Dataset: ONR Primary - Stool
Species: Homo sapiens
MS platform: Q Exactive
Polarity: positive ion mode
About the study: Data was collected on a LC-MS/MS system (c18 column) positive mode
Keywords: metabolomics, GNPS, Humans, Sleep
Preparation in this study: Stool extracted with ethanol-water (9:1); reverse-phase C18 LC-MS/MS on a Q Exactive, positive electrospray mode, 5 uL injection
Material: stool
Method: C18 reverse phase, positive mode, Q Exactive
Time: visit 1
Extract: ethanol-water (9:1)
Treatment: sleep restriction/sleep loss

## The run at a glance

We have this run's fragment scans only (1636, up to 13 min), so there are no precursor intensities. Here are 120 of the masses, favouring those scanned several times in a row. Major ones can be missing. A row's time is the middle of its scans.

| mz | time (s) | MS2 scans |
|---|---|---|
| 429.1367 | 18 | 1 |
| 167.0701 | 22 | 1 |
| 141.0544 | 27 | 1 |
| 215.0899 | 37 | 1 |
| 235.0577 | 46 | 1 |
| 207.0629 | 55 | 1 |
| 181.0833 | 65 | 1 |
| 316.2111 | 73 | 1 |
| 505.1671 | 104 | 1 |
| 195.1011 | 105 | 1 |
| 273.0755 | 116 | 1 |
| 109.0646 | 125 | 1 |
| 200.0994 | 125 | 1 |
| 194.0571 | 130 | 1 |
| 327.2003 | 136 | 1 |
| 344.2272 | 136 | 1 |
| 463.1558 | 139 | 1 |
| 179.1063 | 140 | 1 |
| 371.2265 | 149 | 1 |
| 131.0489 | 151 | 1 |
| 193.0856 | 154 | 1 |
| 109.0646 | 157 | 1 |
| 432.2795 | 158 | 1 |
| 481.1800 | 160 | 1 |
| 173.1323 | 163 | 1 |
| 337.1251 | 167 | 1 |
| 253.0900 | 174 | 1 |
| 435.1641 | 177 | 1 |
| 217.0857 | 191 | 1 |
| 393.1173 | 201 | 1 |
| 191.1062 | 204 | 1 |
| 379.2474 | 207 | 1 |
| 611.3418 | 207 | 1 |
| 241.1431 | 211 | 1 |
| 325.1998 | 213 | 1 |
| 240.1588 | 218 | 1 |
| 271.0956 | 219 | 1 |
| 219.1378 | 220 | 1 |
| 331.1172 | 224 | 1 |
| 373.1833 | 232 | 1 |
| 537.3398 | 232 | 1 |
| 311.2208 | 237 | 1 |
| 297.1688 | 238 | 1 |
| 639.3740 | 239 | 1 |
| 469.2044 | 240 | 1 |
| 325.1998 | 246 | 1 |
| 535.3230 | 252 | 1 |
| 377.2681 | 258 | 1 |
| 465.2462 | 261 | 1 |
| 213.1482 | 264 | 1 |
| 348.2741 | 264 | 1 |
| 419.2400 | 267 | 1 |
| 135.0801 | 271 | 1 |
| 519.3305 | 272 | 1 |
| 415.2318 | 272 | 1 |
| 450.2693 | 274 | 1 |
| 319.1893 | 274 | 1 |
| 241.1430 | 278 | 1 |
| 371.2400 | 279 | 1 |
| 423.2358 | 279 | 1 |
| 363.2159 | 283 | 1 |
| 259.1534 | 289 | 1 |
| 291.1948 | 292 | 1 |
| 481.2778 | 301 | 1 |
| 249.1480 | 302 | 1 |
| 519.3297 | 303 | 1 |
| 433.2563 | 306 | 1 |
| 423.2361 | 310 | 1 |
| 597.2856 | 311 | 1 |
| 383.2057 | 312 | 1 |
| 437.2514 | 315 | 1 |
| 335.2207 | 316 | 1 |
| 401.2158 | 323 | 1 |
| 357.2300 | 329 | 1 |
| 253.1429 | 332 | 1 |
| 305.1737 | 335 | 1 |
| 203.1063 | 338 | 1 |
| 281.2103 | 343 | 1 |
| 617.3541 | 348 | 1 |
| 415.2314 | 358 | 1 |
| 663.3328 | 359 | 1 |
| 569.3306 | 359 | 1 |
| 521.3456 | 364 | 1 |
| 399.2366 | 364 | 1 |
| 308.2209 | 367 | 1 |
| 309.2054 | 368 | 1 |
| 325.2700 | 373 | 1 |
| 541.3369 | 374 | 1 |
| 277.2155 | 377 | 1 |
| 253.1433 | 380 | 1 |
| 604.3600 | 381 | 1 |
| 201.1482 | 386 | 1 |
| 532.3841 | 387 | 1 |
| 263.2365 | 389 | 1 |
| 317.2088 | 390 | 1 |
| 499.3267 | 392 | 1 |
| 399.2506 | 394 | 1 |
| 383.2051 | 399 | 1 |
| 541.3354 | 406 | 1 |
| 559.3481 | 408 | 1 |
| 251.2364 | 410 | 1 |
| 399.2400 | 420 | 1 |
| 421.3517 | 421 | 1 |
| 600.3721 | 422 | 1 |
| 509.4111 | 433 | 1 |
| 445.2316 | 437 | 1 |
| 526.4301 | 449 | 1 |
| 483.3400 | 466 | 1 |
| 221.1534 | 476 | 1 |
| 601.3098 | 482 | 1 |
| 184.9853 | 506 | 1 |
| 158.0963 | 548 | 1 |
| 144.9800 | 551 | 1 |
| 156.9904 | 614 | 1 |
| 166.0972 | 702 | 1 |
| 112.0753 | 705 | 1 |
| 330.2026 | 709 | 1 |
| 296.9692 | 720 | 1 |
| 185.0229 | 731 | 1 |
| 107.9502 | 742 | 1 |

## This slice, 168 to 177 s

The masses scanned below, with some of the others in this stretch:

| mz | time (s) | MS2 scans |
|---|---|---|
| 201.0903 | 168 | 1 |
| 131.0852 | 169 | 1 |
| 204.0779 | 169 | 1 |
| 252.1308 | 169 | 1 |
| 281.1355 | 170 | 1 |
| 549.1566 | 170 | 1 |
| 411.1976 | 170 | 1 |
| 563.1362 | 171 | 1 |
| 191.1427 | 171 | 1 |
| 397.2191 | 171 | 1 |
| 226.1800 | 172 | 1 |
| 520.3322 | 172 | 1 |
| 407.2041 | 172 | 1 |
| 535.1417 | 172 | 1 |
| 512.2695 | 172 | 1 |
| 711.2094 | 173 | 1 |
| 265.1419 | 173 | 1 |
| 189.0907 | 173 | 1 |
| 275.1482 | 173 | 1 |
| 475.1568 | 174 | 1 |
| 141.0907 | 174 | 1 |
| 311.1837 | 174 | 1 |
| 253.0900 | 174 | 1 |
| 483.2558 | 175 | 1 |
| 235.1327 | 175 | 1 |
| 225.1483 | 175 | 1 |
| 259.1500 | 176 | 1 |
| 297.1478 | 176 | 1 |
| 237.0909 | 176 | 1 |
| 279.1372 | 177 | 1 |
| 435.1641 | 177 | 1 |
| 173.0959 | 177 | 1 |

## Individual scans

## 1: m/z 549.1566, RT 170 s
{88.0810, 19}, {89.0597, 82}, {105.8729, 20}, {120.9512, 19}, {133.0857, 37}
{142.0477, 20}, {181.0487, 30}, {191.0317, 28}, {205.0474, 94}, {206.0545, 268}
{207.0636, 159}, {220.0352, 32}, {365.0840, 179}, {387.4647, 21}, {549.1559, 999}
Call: C24H30NaO13+; most likely C24H30O13 as [M+Na]+. No structure assigned. Estimated probability 0.96. Class: Tannins.
Fragment ions:
- 549.1559: C24H30NaO13+ (precursor)
- 365.0840: C15H18NaO9+
- 207.0636: C9H12NaO4+
- 206.0545: C9H11NaO4+•
- 205.0474: C9H10NaO4+
- 191.0317: C8H8NaO4+
- 181.0487: C9H9O4+
- 133.0857: C6H13O3+
- 89.0597: C4H9O2+
Possible structures for C24H30O13 [M+Na]+ (probability):
- COc1cc(C(=O)OCC2OC(Oc3c(OC)cc(CO)cc3OC)C(O)C(O)C2O)cc(OC)c1O (in silico) 0.20
- none of these 0.80

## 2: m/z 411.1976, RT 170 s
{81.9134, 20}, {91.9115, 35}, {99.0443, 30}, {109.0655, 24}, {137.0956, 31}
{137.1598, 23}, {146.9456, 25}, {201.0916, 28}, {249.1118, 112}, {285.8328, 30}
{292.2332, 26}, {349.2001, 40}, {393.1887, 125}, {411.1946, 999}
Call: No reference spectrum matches. No confident formula. Precursor loses H2O to 393.1887. Fragments with one fitting formula: 137.0956 C9H13O+, 99.0443 C5H7O2+.

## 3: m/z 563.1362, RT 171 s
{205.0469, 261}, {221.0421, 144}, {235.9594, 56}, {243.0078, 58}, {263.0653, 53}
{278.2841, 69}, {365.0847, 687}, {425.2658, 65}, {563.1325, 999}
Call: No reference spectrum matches. No confident formula.

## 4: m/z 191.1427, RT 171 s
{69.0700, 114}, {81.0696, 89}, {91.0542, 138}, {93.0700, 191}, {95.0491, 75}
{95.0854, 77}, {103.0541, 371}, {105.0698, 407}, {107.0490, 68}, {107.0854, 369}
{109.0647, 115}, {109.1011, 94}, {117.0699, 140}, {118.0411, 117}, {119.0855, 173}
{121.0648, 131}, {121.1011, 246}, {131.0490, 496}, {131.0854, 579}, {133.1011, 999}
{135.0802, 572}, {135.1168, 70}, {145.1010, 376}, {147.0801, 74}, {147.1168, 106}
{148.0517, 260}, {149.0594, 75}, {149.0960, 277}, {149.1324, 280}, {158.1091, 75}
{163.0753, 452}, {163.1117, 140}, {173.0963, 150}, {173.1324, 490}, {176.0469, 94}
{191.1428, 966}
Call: The ion is C13H19O+. Estimated probability 1.00.
Fragment ions:
- 191.1428: C13H19O+ (precursor)
- 173.1324: C13H17+
- 163.1117: C11H15O+
- 149.1324: C11H17+
- 149.0960: C10H13O+
- 147.1168: C11H15+
- 147.0801: C10H11O+
- 145.1010: C11H13+
- 135.1168: C10H15+
- 133.1011: C10H13+
- 131.0854: C10H11+
- 121.0648: C8H9O+
- 119.0855: C9H11+
- 117.0699: C9H9+
- 109.1011: C8H13+
- 109.0647: C7H9O+
- 107.0854: C8H11+
- 107.0490: C7H7O+
- 105.0698: C8H9+
- 103.0541: C8H7+
- 95.0854: C7H11+
- 95.0491: C6H7O+
- 93.0700: C7H9+
- 91.0542: C7H7+
- 81.0696: C6H9+
- 69.0700: C5H9+

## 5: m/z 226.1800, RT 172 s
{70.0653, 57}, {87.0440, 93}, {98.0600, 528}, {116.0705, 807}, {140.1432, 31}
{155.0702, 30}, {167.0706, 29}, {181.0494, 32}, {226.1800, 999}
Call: The ion is C13H24NO2+. Estimated probability 0.99.
Fragment ions:
- 226.1800: C13H24NO2+ (precursor)
- 116.0705: C5H10NO2+
- 98.0600: C5H8NO+
- 87.0440: C4H7O2+
- 70.0653: C4H8N+
Possible structures for C13H23NO2 [M+H]+ (probability):
- CC(C)(C)C1=CCN(CCCC(=O)O)CC1 (in silico) 0.13
- none of these 0.87

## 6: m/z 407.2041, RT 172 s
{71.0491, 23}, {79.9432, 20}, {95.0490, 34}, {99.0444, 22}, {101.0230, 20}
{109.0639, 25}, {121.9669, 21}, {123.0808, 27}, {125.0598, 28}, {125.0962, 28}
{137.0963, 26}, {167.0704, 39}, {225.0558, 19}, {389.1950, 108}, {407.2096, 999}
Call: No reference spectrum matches. No confident formula. Precursor loses H2O to 389.1950. Fragments with one fitting formula: 167.0704 C9H11O3+, 137.0963 C9H13O+, 125.0598 C7H9O2+, 101.0230 C4H5O3+, 99.0444 C5H7O2+, 95.0490 C6H7O+, 71.0491 C4H7O+.

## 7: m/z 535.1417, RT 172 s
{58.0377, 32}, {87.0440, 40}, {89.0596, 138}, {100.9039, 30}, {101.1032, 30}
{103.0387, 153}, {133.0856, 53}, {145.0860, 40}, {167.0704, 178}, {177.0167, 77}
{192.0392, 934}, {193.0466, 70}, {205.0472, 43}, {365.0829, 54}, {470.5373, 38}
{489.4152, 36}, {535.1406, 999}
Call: C23H28NaO13+; most likely C23H28O13 as [M+Na]+. No structure assigned. Estimated probability 0.97. Class: Tannins.
Fragment ions:
- 535.1406: C23H28NaO13+ (precursor)
- 365.0829: C15H18NaO9+
- 205.0472: C9H10NaO4+
- 193.0466: C8H10NaO4+
- 192.0392: C8H9NaO4+•
- 177.0167: C7H6NaO4+
- 167.0704: C9H11O3+
- 145.0860: C7H13O3+
- 133.0856: C6H13O3+
- 103.0387: C4H7O3+
- 89.0596: C4H9O2+
- 87.0440: C4H7O2+
Possible structures for C23H28O13 [M+Na]+ (probability):
- COc1cc(OC2OC(COC(=O)c3cc(OC)c(O)c(OC)c3)C(O)C(O)C2O)cc(OC)c1O (in silico) 0.15
- COc1cc(C(=O)OCC2OC(Oc3c(OC)cc(O)cc3OC)C(O)C(O)C2O)cc(OC)c1O 0.13
- COc1cc(C(=O)OCC2OC(Oc3cc(O)c(OC)c(OC)c3)C(O)C(O)C2O)cc(OC)c1O 0.09
- none of these 0.63

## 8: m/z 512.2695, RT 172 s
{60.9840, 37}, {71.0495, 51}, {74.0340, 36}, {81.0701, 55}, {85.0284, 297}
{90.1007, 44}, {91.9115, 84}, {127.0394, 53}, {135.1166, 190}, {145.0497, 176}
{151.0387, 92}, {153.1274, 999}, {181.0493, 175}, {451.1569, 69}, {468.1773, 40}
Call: C22H42NO12+; most likely C22H38O12 as [M+NH4]+. No structure assigned. Estimated probability 0.95.
Fragment ions:
- 181.0493: C9H9O4+
- 153.1274: C10H17O+
- 151.0387: C8H7O3+
- 145.0497: C6H9O4+
- 135.1166: C10H15+
- 127.0394: C6H7O3+
- 85.0284: C4H5O2+
- 81.0701: C6H9+
- 71.0495: C4H7O+

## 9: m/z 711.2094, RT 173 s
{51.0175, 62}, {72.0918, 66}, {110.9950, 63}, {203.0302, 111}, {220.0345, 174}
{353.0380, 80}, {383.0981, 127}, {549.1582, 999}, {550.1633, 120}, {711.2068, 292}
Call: C30H40NaO18+; most likely C30H40O18 as [M+Na]+. No structure assigned. Estimated probability 0.96. Class: Tannins.
Fragment ions:
- 711.2068: C30H40NaO18+ (precursor)
- 549.1582: C24H30NaO13+
- 383.0981: C17H19O10+
- 220.0345: C9H9NaO5+•
Possible structures for C30H40O18 [M+Na]+ (probability):
- COc1cc(C(=O)OCC2OC(Oc3c(OC)cc(CO)cc3OC)C(O)C(O)C2O)cc(OC)c1OC1OC(CO)C(O)C(O)C1O (in silico) 0.15
- COc1cc(OC2OC(COC(=O)c3cc(OC)c(OC4OC(CO)C(O)C(O)C4O)c(OC)c3)C(O)C(O)C2O)cc(OC)c1OC (in silico) 0.06
- none of these 0.79

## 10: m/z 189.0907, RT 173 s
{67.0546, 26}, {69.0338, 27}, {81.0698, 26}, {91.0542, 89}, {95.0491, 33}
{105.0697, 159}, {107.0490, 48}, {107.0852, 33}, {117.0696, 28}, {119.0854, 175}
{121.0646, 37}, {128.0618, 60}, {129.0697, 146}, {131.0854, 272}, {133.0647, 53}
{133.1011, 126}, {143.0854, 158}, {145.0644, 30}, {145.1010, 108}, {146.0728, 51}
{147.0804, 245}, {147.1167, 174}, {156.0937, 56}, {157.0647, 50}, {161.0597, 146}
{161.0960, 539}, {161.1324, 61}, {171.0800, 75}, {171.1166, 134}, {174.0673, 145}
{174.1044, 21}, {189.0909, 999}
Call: The ion is C12H13O2+. Estimated probability 1.00.
Fragment ions:
- 189.0909: C12H13O2+ (precursor)
- 174.0673: C11H10O2+•
- 171.0800: C12H11O+
- 161.0960: C11H13O+
- 161.0597: C10H9O2+
- 157.0647: C11H9O+
- 147.0804: C10H11O+
- 145.1010: C11H13+
- 145.0644: C10H9O+
- 143.0854: C11H11+
- 133.1011: C10H13+
- 133.0647: C9H9O+
- 131.0854: C10H11+
- 129.0697: C10H9+
- 128.0618: C10H8+•
- 121.0646: C8H9O+
- 119.0854: C9H11+
- 117.0696: C9H9+
- 107.0852: C8H11+
- 107.0490: C7H7O+
- 105.0697: C8H9+
- 95.0491: C6H7O+
- 91.0542: C7H7+
- 81.0698: C6H9+
- 69.0338: C4H5O+
- 67.0546: C5H7+

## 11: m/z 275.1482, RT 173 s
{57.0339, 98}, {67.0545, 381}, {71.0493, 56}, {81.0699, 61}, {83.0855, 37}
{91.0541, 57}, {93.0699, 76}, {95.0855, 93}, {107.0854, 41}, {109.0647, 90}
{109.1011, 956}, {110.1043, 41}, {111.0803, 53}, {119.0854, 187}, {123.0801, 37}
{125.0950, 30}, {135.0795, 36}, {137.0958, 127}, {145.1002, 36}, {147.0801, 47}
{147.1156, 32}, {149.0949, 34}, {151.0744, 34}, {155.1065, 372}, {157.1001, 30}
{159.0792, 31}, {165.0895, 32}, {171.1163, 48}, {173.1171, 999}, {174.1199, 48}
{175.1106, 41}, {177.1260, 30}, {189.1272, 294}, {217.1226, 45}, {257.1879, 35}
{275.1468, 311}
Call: Tentative composition C13H23O6+. Estimated probability 0.88.
Fragment ions:
- 275.1468: C13H23O6+ (precursor)
- 175.1106: C12H15O+
- 173.1171: C9H17O3+
- 155.1065: C9H15O2+
- 147.0801: C10H11O+
- 137.0958: C9H13O+
- 119.0854: C9H11+
- 111.0803: C7H11O+
- 109.1011: C8H13+
- 109.0647: C7H9O+
- 107.0854: C8H11+
- 95.0855: C7H11+
- 93.0699: C7H9+
- 91.0541: C7H7+
- 81.0699: C6H9+
- 71.0493: C4H7O+
- 67.0545: C5H7+
- 57.0339: C3H5O+

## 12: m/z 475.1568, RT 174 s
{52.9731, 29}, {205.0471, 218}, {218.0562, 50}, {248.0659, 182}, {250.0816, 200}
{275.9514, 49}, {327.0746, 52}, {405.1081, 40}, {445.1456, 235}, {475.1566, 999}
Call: C22H28NaO10+; most likely C22H28O10 as [M+Na]+. No structure assigned. Estimated probability 0.95.
Fragment ions:
- 475.1566: C22H28NaO10+ (precursor)
- 445.1456: C21H26NaO9+
- 250.0816: C11H15NaO5+•
- 248.0659: C11H13NaO5+•
- 218.0562: C12H10O4+•
- 205.0471: C9H10NaO4+
Possible structures for C22H28O10 [M+Na]+ (probability):
- COc1cc(C(O)C(CO)Oc2c(OC)cc(C(=O)CCO)cc2OC)cc(OC)c1O (in silico) 0.11
- COc1cc(C(O)C(CO)Oc2c(OC)cc(C3OC3CO)cc2OC)cc(OC)c1O (in silico) 0.03
- none of these 0.86

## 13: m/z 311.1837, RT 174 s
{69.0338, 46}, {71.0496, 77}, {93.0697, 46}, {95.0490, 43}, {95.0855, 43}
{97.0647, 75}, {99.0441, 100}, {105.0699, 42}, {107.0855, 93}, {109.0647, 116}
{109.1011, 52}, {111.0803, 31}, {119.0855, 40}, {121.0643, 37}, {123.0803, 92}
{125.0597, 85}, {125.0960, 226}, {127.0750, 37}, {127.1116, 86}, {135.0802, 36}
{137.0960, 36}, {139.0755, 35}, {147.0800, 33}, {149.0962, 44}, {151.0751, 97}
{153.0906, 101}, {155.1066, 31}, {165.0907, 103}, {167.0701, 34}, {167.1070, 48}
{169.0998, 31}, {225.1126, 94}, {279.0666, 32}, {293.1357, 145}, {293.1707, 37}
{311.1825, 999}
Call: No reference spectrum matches. No confident formula. Fragments with one fitting formula: 167.1070 C10H15O2+, 155.1066 C9H15O2+, 149.0962 C10H13O+, 139.0755 C8H11O2+, 137.0960 C9H13O+, 127.1116 C8H15O+, 127.0750 C7H11O2+, 125.0597 C7H9O2+, 121.0643 C8H9O+, 119.0855 C9H11+, 111.0803 C7H11O+, 109.1011 C8H13+, 109.0647 C7H9O+, 107.0855 C8H11+, 105.0699 C8H9+, 99.0441 C5H7O2+, 97.0647 C6H9O+, 95.0855 C7H11+, 95.0490 C6H7O+, 93.0697 C7H9+, 71.0496 C4H7O+, 69.0338 C4H5O+.

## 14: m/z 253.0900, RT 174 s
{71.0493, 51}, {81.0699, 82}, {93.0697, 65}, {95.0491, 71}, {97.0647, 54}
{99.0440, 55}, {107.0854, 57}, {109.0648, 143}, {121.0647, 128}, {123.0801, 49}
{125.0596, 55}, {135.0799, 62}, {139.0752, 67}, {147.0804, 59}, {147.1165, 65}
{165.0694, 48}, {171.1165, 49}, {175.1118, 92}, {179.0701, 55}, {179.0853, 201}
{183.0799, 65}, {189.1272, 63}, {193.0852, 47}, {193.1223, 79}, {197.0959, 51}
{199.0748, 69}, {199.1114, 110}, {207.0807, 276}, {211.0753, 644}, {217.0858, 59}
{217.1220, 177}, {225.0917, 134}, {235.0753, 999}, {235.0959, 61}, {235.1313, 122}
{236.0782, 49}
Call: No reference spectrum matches. No confident formula. Fragments with one fitting formula: 147.1165 C11H15+, 139.0752 C8H11O2+, 125.0596 C7H9O2+, 121.0647 C8H9O+, 109.0648 C7H9O+, 107.0854 C8H11+, 99.0440 C5H7O2+, 97.0647 C6H9O+, 95.0491 C6H7O+, 93.0697 C7H9+, 81.0699 C6H9+, 71.0493 C4H7O+.

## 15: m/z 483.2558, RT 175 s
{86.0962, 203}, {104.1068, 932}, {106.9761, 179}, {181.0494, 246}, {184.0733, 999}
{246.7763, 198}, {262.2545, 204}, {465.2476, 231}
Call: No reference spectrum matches. No confident formula. Fragments with one fitting formula: 104.1068 C5H14NO+, 86.0962 C5H12N+. Possible markers: 104.1068 (choline).

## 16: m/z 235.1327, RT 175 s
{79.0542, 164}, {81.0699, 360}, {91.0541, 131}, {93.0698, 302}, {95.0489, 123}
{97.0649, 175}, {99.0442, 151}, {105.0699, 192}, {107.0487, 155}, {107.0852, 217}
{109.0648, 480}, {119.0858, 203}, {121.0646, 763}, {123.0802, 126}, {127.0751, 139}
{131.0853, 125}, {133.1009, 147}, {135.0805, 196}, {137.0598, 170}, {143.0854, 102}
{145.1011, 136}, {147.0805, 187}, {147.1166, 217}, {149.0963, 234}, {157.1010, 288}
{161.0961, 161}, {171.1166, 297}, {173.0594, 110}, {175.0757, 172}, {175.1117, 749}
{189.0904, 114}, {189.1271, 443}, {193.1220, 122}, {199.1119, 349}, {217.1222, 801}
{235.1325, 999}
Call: Level 3: related to the [M+H-2H2O]+ ion of Dihydroartemisinin, CC1CCC2C(C)C(O)OC3OC4(C)CCC1C32OO4, with -CH2 (-14.0157 Da). Ion formula C14H19O3+. Treat the relationship as a lead only.
Fragment ions:
- 235.1325: C14H19O3+ (precursor)
- 217.1222: C14H17O2+
- 199.1119: C14H15O+
- 189.1271: C13H17O+
- 175.1117: C12H15O+
- 171.1166: C13H15+
- 161.0961: C11H13O+
- 157.1010: C12H13+
- 149.0963: C10H13O+
- 147.1166: C11H15+
- 147.0805: C10H11O+
- 145.1011: C11H13+
- 143.0854: C11H11+
- 137.0598: C8H9O2+
- 133.1009: C10H13+
- 131.0853: C10H11+
- 121.0646: C8H9O+
- 119.0858: C9H11+
- 109.0648: C7H9O+
- 107.0852: C8H11+
- 107.0487: C7H7O+
- 105.0699: C8H9+
- 97.0649: C6H9O+
- 95.0489: C6H7O+
- 93.0698: C7H9+
- 91.0541: C7H7+
- 81.0699: C6H9+
- 79.0542: C6H7+

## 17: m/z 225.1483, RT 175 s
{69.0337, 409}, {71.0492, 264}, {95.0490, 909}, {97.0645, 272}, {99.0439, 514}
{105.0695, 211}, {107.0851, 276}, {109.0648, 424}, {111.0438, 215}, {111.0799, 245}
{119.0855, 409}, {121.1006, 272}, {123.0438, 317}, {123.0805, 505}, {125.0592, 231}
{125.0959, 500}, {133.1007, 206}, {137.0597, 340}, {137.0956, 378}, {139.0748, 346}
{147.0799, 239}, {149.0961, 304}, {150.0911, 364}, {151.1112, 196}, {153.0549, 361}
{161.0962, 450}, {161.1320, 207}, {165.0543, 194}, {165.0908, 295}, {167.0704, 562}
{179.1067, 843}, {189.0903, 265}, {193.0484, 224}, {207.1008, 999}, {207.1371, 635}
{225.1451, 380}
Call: C13H21O3+; most likely C13H20O3 as [M+H]+. No structure assigned. Estimated probability 0.86.
Fragment ions:
- 207.1371: C13H19O2+
- 179.1067: C11H15O2+
- 167.0704: C9H11O3+
- 165.0908: C10H13O2+
- 161.1320: C12H17+
- 161.0962: C11H13O+
- 153.0549: C8H9O3+
- 151.1112: C10H15O+
- 149.0961: C10H13O+
- 147.0799: C10H11O+
- 139.0748: C8H11O2+
- 137.0956: C9H13O+
- 137.0597: C8H9O2+
- 133.1007: C10H13+
- 125.0592: C7H9O2+
- 123.0438: C7H7O2+
- 119.0855: C9H11+
- 111.0799: C7H11O+
- 111.0438: C6H7O2+
- 109.0648: C7H9O+
- 107.0851: C8H11+
- 105.0695: C8H9+
- 99.0439: C5H7O2+
- 97.0645: C6H9O+
- 95.0490: C6H7O+
- 71.0492: C4H7O+
- 69.0337: C4H5O+

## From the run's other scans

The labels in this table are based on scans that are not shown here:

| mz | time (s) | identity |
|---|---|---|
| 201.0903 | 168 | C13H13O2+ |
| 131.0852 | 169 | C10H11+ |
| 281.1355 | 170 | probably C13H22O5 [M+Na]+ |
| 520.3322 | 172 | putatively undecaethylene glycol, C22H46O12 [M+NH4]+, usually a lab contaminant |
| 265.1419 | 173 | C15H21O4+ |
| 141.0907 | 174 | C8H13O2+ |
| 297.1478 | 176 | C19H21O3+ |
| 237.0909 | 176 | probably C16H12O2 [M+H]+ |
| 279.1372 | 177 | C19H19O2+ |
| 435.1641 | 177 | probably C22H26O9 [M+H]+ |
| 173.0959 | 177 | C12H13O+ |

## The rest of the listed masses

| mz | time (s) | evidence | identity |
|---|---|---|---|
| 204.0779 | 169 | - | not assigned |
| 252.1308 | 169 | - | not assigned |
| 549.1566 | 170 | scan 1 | probably C24H30O13 [M+Na]+ |
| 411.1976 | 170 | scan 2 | not assigned |
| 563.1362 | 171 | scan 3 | not assigned |
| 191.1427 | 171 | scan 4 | C13H19O+ |
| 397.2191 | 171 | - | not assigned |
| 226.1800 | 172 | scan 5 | C13H24NO2+ |
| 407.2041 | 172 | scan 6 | not assigned |
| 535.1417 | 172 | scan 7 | probably C23H28O13 [M+Na]+ |
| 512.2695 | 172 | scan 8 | probably C22H38O12 [M+NH4]+ |
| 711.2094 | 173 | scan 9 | probably C30H40O18 [M+Na]+ |
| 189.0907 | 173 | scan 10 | C12H13O2+ |
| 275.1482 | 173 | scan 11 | tentatively C13H23O6+ |
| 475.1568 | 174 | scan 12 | probably C22H28O10 [M+Na]+ |
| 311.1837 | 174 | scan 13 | not assigned |
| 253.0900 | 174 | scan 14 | not assigned |
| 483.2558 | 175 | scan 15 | not assigned |
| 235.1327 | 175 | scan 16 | C14H19O3+ |
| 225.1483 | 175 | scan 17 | probably C13H20O3 [M+H]+ |
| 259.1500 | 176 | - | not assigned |